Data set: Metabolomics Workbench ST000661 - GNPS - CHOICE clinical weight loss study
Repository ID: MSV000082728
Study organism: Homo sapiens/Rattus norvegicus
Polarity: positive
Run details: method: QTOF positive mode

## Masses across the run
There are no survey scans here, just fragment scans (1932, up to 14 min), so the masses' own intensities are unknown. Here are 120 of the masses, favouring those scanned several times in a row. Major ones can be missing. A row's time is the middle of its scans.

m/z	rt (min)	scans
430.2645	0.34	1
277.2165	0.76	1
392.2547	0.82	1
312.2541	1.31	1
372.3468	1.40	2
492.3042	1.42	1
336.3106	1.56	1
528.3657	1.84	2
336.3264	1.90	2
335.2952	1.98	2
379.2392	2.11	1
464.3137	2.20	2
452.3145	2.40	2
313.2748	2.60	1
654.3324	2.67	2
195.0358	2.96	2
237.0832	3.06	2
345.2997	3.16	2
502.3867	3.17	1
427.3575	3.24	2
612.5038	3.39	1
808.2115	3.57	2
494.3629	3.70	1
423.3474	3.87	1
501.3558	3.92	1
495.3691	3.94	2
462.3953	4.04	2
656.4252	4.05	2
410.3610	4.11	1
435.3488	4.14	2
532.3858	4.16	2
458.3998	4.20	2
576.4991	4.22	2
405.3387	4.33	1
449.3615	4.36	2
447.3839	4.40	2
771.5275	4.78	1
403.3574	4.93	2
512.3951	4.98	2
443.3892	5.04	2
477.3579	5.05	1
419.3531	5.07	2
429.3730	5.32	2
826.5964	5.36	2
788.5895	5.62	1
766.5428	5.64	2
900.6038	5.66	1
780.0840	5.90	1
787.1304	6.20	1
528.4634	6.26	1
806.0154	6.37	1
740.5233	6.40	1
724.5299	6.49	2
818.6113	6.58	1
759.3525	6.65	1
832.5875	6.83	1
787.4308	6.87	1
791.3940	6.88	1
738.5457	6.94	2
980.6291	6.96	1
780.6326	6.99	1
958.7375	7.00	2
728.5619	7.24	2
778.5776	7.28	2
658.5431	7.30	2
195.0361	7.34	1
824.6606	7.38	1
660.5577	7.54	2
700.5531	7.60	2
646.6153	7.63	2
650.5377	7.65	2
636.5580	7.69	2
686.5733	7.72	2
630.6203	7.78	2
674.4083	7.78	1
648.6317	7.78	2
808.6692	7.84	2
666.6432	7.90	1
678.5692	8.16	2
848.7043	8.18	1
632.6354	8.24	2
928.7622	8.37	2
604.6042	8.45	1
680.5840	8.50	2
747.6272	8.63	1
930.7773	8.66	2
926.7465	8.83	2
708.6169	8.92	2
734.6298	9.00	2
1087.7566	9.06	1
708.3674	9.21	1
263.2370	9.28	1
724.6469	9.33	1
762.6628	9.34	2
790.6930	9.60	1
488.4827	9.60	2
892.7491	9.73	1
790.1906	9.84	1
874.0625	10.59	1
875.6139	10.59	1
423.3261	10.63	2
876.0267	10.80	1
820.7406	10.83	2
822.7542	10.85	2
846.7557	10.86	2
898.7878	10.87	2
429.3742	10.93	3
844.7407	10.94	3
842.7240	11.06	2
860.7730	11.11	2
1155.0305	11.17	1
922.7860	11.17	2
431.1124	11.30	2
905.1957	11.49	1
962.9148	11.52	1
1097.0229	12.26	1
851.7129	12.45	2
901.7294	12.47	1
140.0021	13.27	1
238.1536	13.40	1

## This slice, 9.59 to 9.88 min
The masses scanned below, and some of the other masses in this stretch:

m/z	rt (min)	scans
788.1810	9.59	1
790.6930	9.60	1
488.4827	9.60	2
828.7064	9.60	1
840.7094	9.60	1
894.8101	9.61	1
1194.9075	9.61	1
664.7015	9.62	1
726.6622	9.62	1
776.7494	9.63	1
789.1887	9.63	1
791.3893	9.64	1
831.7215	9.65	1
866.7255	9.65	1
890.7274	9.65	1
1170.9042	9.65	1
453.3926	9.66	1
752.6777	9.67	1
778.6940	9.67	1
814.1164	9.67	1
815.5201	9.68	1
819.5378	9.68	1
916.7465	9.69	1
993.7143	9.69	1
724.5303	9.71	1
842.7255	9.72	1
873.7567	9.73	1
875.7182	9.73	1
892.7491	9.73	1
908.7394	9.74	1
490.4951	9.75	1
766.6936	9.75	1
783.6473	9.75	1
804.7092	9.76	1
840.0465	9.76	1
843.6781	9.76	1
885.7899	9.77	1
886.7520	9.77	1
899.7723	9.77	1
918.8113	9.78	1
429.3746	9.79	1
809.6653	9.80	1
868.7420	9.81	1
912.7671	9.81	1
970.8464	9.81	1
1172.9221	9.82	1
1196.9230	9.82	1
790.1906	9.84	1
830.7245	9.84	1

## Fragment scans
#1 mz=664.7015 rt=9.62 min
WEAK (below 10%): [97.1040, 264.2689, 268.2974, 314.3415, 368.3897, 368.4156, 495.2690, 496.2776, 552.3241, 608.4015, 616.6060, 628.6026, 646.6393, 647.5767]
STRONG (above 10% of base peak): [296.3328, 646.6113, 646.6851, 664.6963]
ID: Candidate ion formulas, none certain: C44H90NO2+, score 0.37. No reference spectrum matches.

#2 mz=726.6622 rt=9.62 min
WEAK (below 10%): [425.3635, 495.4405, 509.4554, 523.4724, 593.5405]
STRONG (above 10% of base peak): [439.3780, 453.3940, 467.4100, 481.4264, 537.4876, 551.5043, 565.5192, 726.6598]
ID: Level 3: TG 41:0 | C44H84O6 | [M+NH4]+.
Peak assignments: 726.6598 = C44H88NO6+ precursor | 565.5192 = C36H69O4+ | 551.5043 = C35H67O4+ | 537.4876 = C34H65O4+ | 523.4724 = C33H63O4+ | 509.4554 = C32H61O4+ | 495.4405 = C31H59O4+ | 481.4264 = C30H57O4+ | 467.4100 = C29H55O4+ | 453.3940 = C28H53O4+ | 439.3780 = C27H51O4+ | 425.3635 = C26H49O4+

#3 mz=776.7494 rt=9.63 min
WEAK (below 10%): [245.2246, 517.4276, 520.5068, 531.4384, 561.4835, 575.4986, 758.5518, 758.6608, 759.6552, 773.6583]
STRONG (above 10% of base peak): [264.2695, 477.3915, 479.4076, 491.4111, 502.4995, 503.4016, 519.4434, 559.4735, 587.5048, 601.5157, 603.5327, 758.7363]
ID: The ion is C50H98NO4+. This scan alone may not settle the call.

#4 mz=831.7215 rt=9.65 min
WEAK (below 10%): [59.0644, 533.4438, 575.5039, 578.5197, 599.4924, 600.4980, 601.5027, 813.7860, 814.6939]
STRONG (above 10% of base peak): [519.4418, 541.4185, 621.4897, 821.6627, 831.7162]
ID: Best ion formula, uncertain: C51H95N2O6+. Another ion of the same compound would help confirm this.

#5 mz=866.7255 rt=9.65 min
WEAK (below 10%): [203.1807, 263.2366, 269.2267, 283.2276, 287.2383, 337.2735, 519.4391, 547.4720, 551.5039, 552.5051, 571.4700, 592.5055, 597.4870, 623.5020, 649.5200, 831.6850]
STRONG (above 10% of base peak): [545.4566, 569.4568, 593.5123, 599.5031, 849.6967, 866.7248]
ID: triacylglycerol; TG 52:7; C55H92O6; [M+NH4]+.
Peak assignments: 866.7248 = C55H96NO6+ precursor | 849.6967 = C55H93O6+ (loss of NH3) | 831.6850 = C55H91O5+ (loss of H2O + NH3) | 599.5031 = C39H67O4+ | 597.4870 = C39H65O4+ | 569.4568 = C37H61O4+ | 551.5039 = C35H67O4+ | 547.4720 = C35H63O4+ | 545.4566 = C35H61O4+ | 337.2735 = C21H37O3+ | 287.2383 = C20H31O+ | 283.2276 = C17H31O3+ | 269.2267 = C20H29+ | 263.2366 = C18H31O+ | 203.1807 = C15H23+

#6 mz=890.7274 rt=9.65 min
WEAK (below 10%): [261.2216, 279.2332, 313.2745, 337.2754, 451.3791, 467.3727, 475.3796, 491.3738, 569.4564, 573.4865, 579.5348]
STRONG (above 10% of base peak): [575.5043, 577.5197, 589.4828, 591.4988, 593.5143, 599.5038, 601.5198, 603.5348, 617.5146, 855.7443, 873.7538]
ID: Best ion formula, uncertain: C57H96NO6+.
Peak assignments: 617.5146 = C39H69O5+ | 603.5348 = C39H71O4+ | 601.5198 = C39H69O4+ | 599.5038 = C39H67O4+ | 593.5143 = C37H69O5+ | 591.4988 = C37H67O5+ | 589.4828 = C37H65O5+ | 579.5348 = C37H71O4+ | 577.5197 = C37H69O4+ | 575.5043 = C37H67O4+ | 573.4865 = C37H65O4+ | 491.3738 = C30H51O5+ | 475.3796 = C30H51O4+ | 337.2754 = C21H37O3+

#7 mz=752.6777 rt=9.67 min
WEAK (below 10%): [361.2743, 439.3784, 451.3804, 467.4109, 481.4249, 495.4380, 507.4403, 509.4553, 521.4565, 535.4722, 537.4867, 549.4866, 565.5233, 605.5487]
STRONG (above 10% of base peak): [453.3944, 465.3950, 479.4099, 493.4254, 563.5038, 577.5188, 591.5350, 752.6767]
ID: Level 3: TG 43:1 | C46H86O6 | [M+NH4]+.
Peak assignments: 752.6767 = C46H90NO6+ precursor | 591.5350 = C38H71O4+ | 577.5188 = C37H69O4+ | 565.5233 = C36H69O4+ | 563.5038 = C36H67O4+ | 549.4866 = C35H65O4+ | 537.4867 = C34H65O4+ | 535.4722 = C34H63O4+ | 521.4565 = C33H61O4+ | 507.4403 = C32H59O4+ | 493.4254 = C31H57O4+ | 481.4249 = C30H57O4+ | 479.4099 = C30H55O4+ | 467.4109 = C29H55O4+ | 465.3950 = C29H53O4+ | 453.3944 = C28H53O4+ | 451.3804 = C28H51O4+ | 439.3784 = C27H51O4+ | 361.2743 = C23H37O3+

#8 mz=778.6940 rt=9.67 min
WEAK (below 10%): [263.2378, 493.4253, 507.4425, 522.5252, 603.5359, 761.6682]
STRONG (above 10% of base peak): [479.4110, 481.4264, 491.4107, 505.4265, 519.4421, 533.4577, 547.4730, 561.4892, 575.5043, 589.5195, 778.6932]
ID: triacylglycerol; TG 45:2; C48H88O6; [M+NH4]+.
Peak assignments: 778.6932 = C48H92NO6+ precursor | 603.5359 = C39H71O4+ | 589.5195 = C38H69O4+ | 575.5043 = C37H67O4+ | 561.4892 = C36H65O4+ | 547.4730 = C35H63O4+ | 533.4577 = C34H61O4+ | 519.4421 = C33H59O4+ | 507.4425 = C32H59O4+ | 505.4265 = C32H57O4+ | 493.4253 = C31H57O4+ | 491.4107 = C31H55O4+ | 481.4264 = C30H57O4+ | 479.4110 = C30H55O4+ | 263.2378 = C18H31O+

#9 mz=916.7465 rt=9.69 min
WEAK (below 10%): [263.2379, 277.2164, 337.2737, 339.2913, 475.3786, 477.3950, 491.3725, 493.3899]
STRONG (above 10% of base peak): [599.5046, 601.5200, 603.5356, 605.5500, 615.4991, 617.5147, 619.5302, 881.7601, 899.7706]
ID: Best ion formula, uncertain: C59H98NO6+.
Peak assignments: 619.5302 = C39H71O5+ | 617.5147 = C39H69O5+ | 615.4991 = C39H67O5+ | 605.5500 = C39H73O4+ | 603.5356 = C39H71O4+ | 601.5200 = C39H69O4+ | 599.5046 = C39H67O4+ | 493.3899 = C30H53O5+ | 491.3725 = C30H51O5+ | 477.3950 = C30H53O4+ | 475.3786 = C30H51O4+ | 339.2913 = C21H39O3+ | 277.2164 = C18H29O2+

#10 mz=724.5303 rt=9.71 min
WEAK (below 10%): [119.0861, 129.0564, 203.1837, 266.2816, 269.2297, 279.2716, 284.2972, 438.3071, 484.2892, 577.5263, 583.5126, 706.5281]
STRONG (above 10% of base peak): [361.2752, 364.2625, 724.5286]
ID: Precursor loses C2H8NO4P to 583.5126. Formula: undetermined. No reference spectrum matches.

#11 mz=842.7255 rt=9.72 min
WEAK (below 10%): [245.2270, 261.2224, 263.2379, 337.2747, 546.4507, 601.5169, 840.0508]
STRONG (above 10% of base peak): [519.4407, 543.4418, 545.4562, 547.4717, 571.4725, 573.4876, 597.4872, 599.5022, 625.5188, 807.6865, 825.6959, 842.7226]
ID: [M+NH4]+ of TG 50:5, C53H92O6 (rule-based lipid annotation).
Peak assignments: 842.7226 = C53H96NO6+ precursor | 825.6959 = C53H93O6+ (loss of NH3) | 807.6865 = C53H91O5+ (loss of H2O + NH3) | 625.5188 = C41H69O4+ | 599.5022 = C39H67O4+ | 597.4872 = C39H65O4+ | 573.4876 = C37H65O4+ | 571.4725 = C37H63O4+ | 547.4717 = C35H63O4+ | 546.4507 = C34H60NO4+ | 545.4562 = C35H61O4+ | 543.4418 = C35H59O4+ | 519.4407 = C33H59O4+ | 337.2747 = C21H37O3+ | 263.2379 = C18H31O+ | 261.2224 = C18H29O+

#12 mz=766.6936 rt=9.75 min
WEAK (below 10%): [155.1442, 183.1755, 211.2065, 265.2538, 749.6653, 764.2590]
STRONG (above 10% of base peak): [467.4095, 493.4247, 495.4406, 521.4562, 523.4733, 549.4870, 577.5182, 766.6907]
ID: [M+NH4]+ of TG 44:1, C47H88O6 (rule-based lipid annotation).
Peak assignments: 766.6907 = C47H92NO6+ precursor | 749.6653 = C47H89O6+ (loss of NH3) | 577.5182 = C37H69O4+ | 549.4870 = C35H65O4+ | 523.4733 = C33H63O4+ | 521.4562 = C33H61O4+ | 495.4406 = C31H59O4+ | 493.4247 = C31H57O4+ | 467.4095 = C29H55O4+ | 265.2538 = C18H33O+

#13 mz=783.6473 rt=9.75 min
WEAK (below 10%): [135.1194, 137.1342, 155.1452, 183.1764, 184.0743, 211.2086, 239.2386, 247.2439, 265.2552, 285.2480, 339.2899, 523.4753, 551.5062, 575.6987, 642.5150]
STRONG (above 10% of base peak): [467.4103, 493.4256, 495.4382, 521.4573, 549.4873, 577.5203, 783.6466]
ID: Best ion formula, uncertain: C48H88NaO6+.
Peak assignments: 783.6466 = C48H88NaO6+ precursor | 551.5062 = C35H67O4+ | 523.4753 = C33H63O4+ | 495.4382 = C29H60NaO4+ | 247.2439 = C18H31+ | 239.2386 = C16H31O+

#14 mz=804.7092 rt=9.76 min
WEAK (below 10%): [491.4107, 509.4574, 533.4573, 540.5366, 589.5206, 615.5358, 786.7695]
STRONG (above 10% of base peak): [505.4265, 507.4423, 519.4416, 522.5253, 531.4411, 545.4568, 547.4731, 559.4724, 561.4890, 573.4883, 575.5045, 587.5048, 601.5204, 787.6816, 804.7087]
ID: Level 3: TG 47:3 | C50H90O6 | [M+NH4]+.
Peak assignments: 804.7087 = C50H94NO6+ precursor | 787.6816 = C50H91O6+ (loss of NH3) | 615.5358 = C40H71O4+ | 601.5204 = C39H69O4+ | 589.5206 = C38H69O4+ | 587.5048 = C38H67O4+ | 575.5045 = C37H67O4+ | 573.4883 = C37H65O4+ | 561.4890 = C36H65O4+ | 559.4724 = C36H63O4+ | 547.4731 = C35H63O4+ | 545.4568 = C35H61O4+ | 540.5366 = C34H70NO3+ | 533.4573 = C34H61O4+ | 531.4411 = C34H59O4+ | 522.5253 = C34H68NO2+ | 519.4416 = C33H59O4+ | 509.4574 = C32H61O4+ | 507.4423 = C32H59O4+ | 505.4265 = C32H57O4+ | 491.4107 = C31H55O4+

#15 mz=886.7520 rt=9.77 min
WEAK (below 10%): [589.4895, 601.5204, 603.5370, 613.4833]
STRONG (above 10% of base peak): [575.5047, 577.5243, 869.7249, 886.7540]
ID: Best ion formula, uncertain: C55H100NO7+.
Peak assignments: 886.7540 = C55H100NO7+ precursor | 869.7249 = C55H97O7+ (loss of NH3) | 613.4833 = C39H65O5+ | 603.5370 = C39H71O4+ | 601.5204 = C39H69O4+ | 577.5243 = C40H67NO+• | 575.5047 = C37H67O4+

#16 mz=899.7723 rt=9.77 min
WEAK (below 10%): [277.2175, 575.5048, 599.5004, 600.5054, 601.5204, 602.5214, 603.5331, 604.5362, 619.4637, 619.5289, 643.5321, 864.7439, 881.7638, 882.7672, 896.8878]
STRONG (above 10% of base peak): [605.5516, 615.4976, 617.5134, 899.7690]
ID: Best ion formula, uncertain: C57H103O7+.
Peak assignments: 899.7690 = C57H103O7+ precursor | 882.7672 = C57H102O6+• | 881.7638 = C57H101O6+ (loss of H2O) | 643.5321 = C41H71O5+ | 619.5289 = C39H71O5+ | 617.5134 = C39H69O5+ | 615.4976 = C39H67O5+ | 605.5516 = C39H73O4+ | 601.5204 = C39H69O4+ | 277.2175 = C18H29O2+

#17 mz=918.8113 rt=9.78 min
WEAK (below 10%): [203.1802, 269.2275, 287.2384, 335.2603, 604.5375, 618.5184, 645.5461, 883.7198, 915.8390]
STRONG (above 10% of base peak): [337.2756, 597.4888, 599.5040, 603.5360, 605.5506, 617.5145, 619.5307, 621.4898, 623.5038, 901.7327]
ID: The ion is C57H108NO7+.

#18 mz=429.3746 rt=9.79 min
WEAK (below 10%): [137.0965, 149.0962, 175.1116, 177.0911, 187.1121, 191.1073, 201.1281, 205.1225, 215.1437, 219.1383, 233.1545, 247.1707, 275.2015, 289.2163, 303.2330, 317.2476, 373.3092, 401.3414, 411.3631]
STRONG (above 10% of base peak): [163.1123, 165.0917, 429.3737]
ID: The ion is C29H49O2+. Class: Prenol lipids.
Peak assignments: 429.3737 = C29H49O2+ precursor | 411.3631 = C29H47O+ (loss of H2O) | 401.3414 = C27H45O2+ (loss of C2H4) | 303.2330 = C20H31O2+ | 289.2163 = C19H29O2+ | 233.1545 = C15H21O2+ | 219.1383 = C14H19O2+ | 205.1225 = C13H17O2+ | 191.1073 = C12H15O2+ | 177.0911 = C11H13O2+ | 175.1116 = C12H15O+ | 165.0917 = C10H13O2+ | 163.1123 = C11H15O+ | 149.0962 = C10H13O+ | 137.0965 = C9H13O+

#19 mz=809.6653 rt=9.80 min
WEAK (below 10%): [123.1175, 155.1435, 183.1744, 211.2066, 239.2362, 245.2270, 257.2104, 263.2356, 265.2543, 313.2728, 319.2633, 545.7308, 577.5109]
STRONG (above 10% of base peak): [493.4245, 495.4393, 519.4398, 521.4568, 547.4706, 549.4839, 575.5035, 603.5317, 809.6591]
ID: Comes out with scan 14, and together they fit one molecule, C50H90O6, as [M+NH4]+ there and [M+Na]+ here. Without that clue: Best ion formula, uncertain: C45H90N2NaO8+. Another ion of the same compound would help confirm this.
Peak assignments: 809.6591 = C45H90N2NaO8+ precursor | 549.4839 = C30H65N2O6+ | 495.4393 = C29H60NaO4+ | 319.2633 = C21H35O2+ | 265.2543 = C18H33O+ | 263.2356 = C16H32NaO+ | 245.2270 = C18H29+ | 211.2066 = C14H27O+ | 183.1744 = C12H23O+ | 155.1435 = C10H19O+ | 123.1175 = C9H15+

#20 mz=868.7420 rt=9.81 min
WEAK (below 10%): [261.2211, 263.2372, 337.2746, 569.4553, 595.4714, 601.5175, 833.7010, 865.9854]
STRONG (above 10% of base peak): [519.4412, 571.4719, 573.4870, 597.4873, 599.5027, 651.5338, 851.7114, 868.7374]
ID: triacylglycerol; TG 52:6; C55H94O6; [M+NH4]+.
Peak assignments: 868.7374 = C55H98NO6+ precursor | 851.7114 = C55H95O6+ (loss of NH3) | 833.7010 = C55H93O5+ (loss of H2O + NH3) | 651.5338 = C43H71O4+ | 599.5027 = C39H67O4+ | 597.4873 = C39H65O4+ | 595.4714 = C39H63O4+ | 573.4870 = C37H65O4+ | 571.4719 = C37H63O4+ | 569.4553 = C37H61O4+ | 519.4412 = C33H59O4+ | 337.2746 = C21H37O3+ | 263.2372 = C18H31O+

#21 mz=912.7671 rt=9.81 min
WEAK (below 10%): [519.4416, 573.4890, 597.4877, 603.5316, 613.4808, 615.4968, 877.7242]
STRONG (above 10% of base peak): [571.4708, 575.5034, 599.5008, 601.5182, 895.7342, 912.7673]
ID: Best ion formula, uncertain: C57H102NO7+.
Peak assignments: 912.7673 = C57H102NO7+ precursor | 601.5182 = C39H69O4+ | 597.4877 = C39H65O4+ | 575.5034 = C37H67O4+ | 573.4890 = C37H65O4+

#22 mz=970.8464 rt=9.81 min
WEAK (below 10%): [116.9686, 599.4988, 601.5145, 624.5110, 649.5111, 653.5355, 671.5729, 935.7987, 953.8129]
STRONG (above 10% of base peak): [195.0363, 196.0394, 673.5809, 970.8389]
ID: Best ion formula, uncertain: C61H112NO7+. Another ion of the same compound would help confirm this.

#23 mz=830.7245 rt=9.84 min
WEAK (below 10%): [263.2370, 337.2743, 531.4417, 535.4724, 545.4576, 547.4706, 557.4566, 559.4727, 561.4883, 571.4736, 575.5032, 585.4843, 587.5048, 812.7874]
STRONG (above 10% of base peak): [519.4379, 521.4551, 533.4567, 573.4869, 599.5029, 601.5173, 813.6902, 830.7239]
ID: The ion is C52H96NO6+. Class: Glycerolipids.
Peak assignments: 830.7239 = C52H96NO6+ precursor | 599.5029 = C39H67O4+ | 587.5048 = C38H67O4+ | 575.5032 = C37H67O4+ | 573.4869 = C37H65O4+ | 571.4736 = C37H63O4+ | 561.4883 = C36H65O4+ | 559.4727 = C36H63O4+ | 557.4566 = C36H61O4+ | 545.4576 = C35H61O4+ | 535.4724 = C34H63O4+ | 533.4567 = C34H61O4+ | 531.4417 = C34H59O4+ | 337.2743 = C21H37O3+ | 263.2370 = C18H31O+

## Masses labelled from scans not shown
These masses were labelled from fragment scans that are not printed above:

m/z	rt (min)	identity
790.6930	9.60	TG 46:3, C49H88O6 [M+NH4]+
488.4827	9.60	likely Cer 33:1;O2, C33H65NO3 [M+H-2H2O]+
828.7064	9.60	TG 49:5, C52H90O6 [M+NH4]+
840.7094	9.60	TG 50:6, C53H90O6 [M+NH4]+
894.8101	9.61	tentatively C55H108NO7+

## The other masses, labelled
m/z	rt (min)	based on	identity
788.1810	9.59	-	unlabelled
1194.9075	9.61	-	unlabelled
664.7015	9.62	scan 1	unlabelled
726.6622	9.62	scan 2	TG 41:0, C44H84O6 [M+NH4]+
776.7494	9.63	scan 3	probably C50H98NO4+
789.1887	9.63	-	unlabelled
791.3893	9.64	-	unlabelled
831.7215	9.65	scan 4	tentatively C51H95N2O6+
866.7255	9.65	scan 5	TG 52:7, C55H92O6 [M+NH4]+
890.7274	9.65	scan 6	tentatively C57H96NO6+
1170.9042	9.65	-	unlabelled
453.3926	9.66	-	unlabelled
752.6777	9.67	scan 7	TG 43:1, C46H86O6 [M+NH4]+
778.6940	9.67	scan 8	TG 45:2, C48H88O6 [M+NH4]+
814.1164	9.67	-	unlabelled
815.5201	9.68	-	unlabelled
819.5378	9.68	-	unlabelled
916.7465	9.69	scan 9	tentatively C59H98NO6+
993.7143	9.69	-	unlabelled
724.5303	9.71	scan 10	unlabelled
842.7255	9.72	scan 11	TG 50:5, C53H92O6 [M+NH4]+
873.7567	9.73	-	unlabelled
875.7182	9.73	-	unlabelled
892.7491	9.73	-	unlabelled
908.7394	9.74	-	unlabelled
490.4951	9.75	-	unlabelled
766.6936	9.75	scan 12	TG 44:1, C47H88O6 [M+NH4]+
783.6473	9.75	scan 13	tentatively C48H88NaO6+
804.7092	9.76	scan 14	TG 47:3, C50H90O6 [M+NH4]+
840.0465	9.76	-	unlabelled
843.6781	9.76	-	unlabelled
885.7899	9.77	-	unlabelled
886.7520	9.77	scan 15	tentatively C55H100NO7+
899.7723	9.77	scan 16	tentatively C57H103O7+
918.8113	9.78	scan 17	probably C57H108NO7+
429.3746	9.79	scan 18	C29H49O2+
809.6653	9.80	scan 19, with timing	tentatively C45H90N2NaO8+, though it may just be [M+Na]+ of the molecule that gives 804.7092 (TG 47:3)
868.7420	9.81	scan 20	TG 52:6, C55H94O6 [M+NH4]+
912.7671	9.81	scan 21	tentatively C57H102NO7+
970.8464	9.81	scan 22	tentatively C61H112NO7+
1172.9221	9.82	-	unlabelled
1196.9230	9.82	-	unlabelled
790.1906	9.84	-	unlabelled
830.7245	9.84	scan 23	C52H96NO6+